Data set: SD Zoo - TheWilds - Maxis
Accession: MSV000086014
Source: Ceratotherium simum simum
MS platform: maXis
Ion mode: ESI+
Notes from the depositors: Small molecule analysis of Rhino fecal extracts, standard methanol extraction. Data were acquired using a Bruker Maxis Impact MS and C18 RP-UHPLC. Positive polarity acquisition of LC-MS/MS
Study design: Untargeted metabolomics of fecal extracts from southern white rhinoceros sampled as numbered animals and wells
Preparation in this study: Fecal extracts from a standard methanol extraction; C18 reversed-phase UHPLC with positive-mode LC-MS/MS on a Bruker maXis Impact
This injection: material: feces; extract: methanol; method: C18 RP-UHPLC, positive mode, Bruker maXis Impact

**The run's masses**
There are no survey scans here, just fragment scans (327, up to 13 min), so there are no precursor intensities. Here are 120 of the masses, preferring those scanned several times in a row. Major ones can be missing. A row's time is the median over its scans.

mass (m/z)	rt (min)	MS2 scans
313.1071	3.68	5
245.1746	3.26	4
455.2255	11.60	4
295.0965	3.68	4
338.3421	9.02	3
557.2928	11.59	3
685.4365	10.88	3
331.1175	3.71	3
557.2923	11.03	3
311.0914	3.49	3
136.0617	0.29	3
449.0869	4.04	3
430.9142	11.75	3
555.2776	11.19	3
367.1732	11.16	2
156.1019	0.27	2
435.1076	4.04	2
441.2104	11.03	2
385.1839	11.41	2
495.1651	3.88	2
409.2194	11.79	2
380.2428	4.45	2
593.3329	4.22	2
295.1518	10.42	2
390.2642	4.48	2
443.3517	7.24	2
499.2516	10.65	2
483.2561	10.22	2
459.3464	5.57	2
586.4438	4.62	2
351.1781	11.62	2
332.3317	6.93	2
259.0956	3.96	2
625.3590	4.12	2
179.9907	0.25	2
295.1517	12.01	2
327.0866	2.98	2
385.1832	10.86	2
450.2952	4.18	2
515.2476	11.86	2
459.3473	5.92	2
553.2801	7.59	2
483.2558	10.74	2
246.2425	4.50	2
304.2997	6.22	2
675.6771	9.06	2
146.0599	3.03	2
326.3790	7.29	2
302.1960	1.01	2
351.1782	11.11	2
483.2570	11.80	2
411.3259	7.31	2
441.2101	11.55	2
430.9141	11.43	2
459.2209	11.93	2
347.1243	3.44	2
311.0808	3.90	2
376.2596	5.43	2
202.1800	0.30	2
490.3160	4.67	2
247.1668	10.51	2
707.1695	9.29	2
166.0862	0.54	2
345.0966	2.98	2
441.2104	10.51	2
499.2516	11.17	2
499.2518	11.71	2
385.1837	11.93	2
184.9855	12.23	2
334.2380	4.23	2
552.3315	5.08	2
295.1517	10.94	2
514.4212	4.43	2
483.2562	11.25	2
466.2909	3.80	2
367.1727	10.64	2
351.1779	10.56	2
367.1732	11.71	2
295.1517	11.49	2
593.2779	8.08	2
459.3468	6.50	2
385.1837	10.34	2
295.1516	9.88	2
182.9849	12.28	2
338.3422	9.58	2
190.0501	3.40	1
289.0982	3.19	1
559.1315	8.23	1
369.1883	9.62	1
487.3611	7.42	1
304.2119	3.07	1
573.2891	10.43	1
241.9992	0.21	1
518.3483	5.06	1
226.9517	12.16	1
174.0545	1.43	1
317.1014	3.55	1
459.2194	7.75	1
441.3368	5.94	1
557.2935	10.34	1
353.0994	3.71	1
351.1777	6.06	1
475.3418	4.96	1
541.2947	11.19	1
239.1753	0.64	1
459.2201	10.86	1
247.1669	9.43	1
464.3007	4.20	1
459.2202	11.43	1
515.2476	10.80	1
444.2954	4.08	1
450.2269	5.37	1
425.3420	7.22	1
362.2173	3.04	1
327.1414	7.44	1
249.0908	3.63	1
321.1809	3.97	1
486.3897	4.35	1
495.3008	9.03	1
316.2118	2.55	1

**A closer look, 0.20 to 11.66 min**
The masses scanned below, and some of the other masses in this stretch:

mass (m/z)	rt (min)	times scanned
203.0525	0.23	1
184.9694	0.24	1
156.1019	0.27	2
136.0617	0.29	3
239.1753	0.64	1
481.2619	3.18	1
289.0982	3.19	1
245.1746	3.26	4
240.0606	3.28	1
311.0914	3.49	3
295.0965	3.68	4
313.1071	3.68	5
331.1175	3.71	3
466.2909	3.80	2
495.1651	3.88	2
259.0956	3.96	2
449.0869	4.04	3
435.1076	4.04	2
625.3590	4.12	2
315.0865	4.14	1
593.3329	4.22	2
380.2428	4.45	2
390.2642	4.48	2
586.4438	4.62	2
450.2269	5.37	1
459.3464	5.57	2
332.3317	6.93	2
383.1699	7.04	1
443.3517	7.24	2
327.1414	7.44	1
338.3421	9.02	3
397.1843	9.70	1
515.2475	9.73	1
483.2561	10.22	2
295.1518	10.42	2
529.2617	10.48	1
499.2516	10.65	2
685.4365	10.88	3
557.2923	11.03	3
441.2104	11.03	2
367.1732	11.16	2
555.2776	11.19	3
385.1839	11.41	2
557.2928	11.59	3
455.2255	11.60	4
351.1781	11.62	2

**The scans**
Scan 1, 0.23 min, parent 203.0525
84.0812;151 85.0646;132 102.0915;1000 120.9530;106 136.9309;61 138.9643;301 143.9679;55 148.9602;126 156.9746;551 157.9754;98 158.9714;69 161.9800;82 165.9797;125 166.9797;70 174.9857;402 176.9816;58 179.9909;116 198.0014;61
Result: Reads as inorganic or metal-containing ion. This scan alone may not settle the call.

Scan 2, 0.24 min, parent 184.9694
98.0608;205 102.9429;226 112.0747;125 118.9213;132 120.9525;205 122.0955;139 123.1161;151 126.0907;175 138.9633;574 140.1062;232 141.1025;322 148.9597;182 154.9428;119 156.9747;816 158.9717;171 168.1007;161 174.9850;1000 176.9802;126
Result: Reads as inorganic or metal-containing ion. This scan alone may not settle the call.

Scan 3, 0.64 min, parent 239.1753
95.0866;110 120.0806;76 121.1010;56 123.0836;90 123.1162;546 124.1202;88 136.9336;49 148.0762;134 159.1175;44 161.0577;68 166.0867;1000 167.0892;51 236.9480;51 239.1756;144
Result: Tentatively 1-(2,2,6,6-tetramethylpiperidin-4-yl)pyrrolidine-2,5-dione, CC1(C)CC(N2C(=O)CCC2=O)CC(C)(C)N1 (C13H22N2O2, [M+H]+).
Structure candidates for C13H22N2O2 [M+H]+, most likely first:
  1-(2,2,6,6-tetramethylpiperidin-4-yl)pyrrolidine-2,5-dione, CC1(C)CC(N2C(=O)CCC2=O)CC(C)(C)N1: 0.51
  something else: 0.49
Assigned peaks:
  95.0866: C7H11+
  120.0806: C8H10N+
  121.1010: C9H13+
  123.1162: C9H15+
  159.1175: C12H15+
  166.0867: C9H12NO2+ (C4H11N lost)
  239.1756: precursor

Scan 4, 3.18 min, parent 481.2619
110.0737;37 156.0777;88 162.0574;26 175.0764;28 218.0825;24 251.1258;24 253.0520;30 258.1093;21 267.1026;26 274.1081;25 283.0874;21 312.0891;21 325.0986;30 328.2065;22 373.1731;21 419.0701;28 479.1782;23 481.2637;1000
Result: Tentative composition C20H42NaO11+. Another ion of the same compound would help confirm this.

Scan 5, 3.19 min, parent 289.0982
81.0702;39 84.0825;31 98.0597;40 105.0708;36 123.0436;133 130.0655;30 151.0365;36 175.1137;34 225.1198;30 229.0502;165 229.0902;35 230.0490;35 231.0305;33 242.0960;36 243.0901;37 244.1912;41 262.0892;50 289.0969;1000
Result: Tentative composition C18H13N2O2+.
Structure candidates for C18H12N2O2 [M+H]+, most likely first:
  Xantocillin, [C-]#[N+]C(=Cc1ccc(O)cc1)C(=Cc1ccc(O)cc1)[N+]#[C-]: 0.36
  something else: 0.64
Assigned peaks:
  130.0655: C9H8N+
  243.0901: C17H11N2+ (CH2O2 lost)
  289.0969: precursor

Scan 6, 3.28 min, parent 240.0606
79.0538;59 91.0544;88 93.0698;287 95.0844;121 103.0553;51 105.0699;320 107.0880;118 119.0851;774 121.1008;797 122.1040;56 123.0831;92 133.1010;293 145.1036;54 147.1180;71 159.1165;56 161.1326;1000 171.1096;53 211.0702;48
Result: Not annotated.

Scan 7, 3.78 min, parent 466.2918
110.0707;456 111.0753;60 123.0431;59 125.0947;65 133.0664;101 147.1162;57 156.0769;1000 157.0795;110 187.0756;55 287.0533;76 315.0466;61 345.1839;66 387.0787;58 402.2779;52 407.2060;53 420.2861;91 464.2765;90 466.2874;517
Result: Tentative composition C24H40N3O6+. This scan alone may not settle the call.
Assigned peaks:
  110.0707: C5H8N3+
  147.1162: C11H15+
  156.0769: C6H10N3O2+
  187.0756: C12H11O2+
  402.2779: C23H36N3O3+ (CH2O2 + H2O lost)
  420.2861: C23H38N3O4+ (CH2O2 lost)
  466.2874: precursor

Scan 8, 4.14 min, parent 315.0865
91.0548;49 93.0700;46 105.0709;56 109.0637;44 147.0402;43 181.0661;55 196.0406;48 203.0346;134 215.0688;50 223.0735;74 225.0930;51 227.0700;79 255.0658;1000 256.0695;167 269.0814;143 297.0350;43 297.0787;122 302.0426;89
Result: C17H15O6+; most likely C17H14O6 as [M+H]+. No structure assigned.
Structure candidates for C17H14O6 [M+H]+, most likely first:
  Phayomphenol a2, CC(=O)C1OC(=O)c2cc(O)cc(O)c2C1c1ccc(O)cc1: 0.21
  CCC1OC2CC(=O)OC2C2=C1C(=O)c1c(O)cccc1C2=O: 0.03
  something else: 0.76
Assigned peaks:
  91.0548: C7H7+
  93.0700: C7H9+
  105.0709: C8H9+
  109.0637: C7H9O+
  181.0661: C13H9O+
  203.0346: C11H7O4+
  215.0688: C13H11O3+
  223.0735: C15H11O2+ (C2H4O4 lost)
  227.0700: C14H11O3+ (C3H4O3 lost)
  255.0658: C15H11O4+ (C2H4O2 lost)
  269.0814: C16H13O4+ (CH2O2 lost)

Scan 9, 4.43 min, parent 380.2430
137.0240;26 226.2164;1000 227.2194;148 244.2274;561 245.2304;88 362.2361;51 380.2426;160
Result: C21H34NO5+; most likely C21H33NO5 as [M+H]+. No structure assigned.
Assigned peaks:
  226.2164: C14H28NO+
  244.2274: C14H30NO2+
  380.2426: precursor

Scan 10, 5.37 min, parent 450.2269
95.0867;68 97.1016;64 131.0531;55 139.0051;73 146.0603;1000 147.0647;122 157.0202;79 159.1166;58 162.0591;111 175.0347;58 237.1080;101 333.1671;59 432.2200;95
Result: C27H32NO5+; most likely C27H31NO5 as [M+H]+. No structure assigned.
Assigned peaks:
  95.0867: C7H11+
  97.1016: C7H13+
  146.0603: C9H8NO+
  159.1166: C12H15+
  333.1671: C19H25O5+
  432.2200: C27H30NO4+ (H2O lost)

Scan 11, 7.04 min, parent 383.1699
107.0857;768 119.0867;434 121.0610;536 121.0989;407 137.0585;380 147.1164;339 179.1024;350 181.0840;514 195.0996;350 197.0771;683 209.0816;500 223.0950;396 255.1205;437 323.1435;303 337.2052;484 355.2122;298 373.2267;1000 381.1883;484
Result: Low-mass fragments fit 147.1164 C11H15+, 119.0867 C9H11+, 107.0857 C8H11+.

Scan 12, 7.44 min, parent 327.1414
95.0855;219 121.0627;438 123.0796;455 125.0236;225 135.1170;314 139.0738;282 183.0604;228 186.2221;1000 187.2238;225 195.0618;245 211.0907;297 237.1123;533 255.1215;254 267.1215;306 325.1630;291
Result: Precursor loses C2H4O2 to 267.1215. Low-mass fragments fit 135.1170 C10H15+, 95.0855 C7H11+.

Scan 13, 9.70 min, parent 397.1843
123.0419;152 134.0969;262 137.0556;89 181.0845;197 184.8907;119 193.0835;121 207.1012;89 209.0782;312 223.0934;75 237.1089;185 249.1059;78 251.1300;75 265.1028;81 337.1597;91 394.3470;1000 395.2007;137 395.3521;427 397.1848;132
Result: Tentative composition C18H30NaO8+. Some main peaks are unassigned, so the spectrum may be mixed.

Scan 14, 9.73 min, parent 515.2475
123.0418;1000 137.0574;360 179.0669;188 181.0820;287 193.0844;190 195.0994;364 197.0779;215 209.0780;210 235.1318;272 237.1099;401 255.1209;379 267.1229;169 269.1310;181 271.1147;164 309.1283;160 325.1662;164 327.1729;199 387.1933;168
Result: Tentative composition C21H35N6O9+. This spectrum alone may not be enough to confirm it.
Assigned peaks:
  195.0994: C7H11N6O+
  327.1729: C19H23N2O3+

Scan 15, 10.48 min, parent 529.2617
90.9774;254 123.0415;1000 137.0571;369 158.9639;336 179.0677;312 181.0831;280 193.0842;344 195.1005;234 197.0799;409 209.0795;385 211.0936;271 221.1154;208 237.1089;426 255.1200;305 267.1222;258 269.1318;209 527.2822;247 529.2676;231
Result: Candidate ion formulas, none certain: C24H42NaO11+ 0.12.

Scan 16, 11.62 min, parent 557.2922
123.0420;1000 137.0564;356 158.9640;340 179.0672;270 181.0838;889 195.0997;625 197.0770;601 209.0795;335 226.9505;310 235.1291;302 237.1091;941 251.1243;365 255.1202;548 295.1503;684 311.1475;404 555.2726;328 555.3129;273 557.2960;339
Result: Candidate ion formulas, none certain: C26H46NaO11+ 0.09.

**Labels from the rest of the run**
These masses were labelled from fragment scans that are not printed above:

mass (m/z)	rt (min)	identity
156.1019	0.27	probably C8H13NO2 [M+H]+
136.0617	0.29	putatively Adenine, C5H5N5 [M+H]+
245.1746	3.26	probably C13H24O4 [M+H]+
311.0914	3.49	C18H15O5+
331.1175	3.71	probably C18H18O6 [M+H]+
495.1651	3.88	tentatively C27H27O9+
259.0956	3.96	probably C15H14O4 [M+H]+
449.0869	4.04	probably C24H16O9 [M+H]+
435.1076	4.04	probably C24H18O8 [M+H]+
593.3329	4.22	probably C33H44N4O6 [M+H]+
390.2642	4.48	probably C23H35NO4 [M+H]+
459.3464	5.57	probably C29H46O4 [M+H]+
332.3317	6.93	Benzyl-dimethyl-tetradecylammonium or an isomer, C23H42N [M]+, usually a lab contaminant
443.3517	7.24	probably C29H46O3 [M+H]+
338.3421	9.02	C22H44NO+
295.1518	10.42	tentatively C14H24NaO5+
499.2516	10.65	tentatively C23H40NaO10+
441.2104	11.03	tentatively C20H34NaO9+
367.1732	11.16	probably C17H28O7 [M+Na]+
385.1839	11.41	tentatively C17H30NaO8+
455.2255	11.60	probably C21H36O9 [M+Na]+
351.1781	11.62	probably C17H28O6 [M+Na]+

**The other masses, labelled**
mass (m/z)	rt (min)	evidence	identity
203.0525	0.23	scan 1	probably an inorganic or metal-containing ion
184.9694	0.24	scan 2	probably an inorganic or metal-containing ion
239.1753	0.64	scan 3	tentatively 1-(2,2,6,6-tetramethylpiperidin-4-yl)pyrrolidine-2,5-dione, C13H22N2O2 [M+H]+, usually a lab contaminant
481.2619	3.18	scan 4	tentatively C20H42NaO11+
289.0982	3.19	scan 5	tentatively C18H13N2O2+
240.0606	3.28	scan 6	unassigned
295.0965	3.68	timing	probably [M+H-2H2O]+ of the molecule that gives 331.1175 (C18H18O6)
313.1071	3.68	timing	probably [M+H-H2O]+ of the molecule that gives 331.1175 (C18H18O6)
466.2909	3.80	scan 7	tentatively C24H40N3O6+
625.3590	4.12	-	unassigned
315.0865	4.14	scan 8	probably C17H14O6 [M+H]+
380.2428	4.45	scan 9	probably C21H33NO5 [M+H]+
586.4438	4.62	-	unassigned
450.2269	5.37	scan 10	probably C27H31NO5 [M+H]+
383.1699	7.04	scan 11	unassigned
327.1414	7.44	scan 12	unassigned
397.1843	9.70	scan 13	tentatively C18H30NaO8+ (the spectrum may be mixed)
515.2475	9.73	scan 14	tentatively C21H35N6O9+
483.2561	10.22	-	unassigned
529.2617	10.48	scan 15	unassigned
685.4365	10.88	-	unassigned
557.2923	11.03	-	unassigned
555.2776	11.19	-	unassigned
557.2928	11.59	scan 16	unassigned

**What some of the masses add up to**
- At 3.71 min, 3 masses probably come from one molecule, C18H18O6: 331.1175 [M+H]+, 313.1071 [M+H-H2O]+ and 295.0965 [M+H-2H2O]+.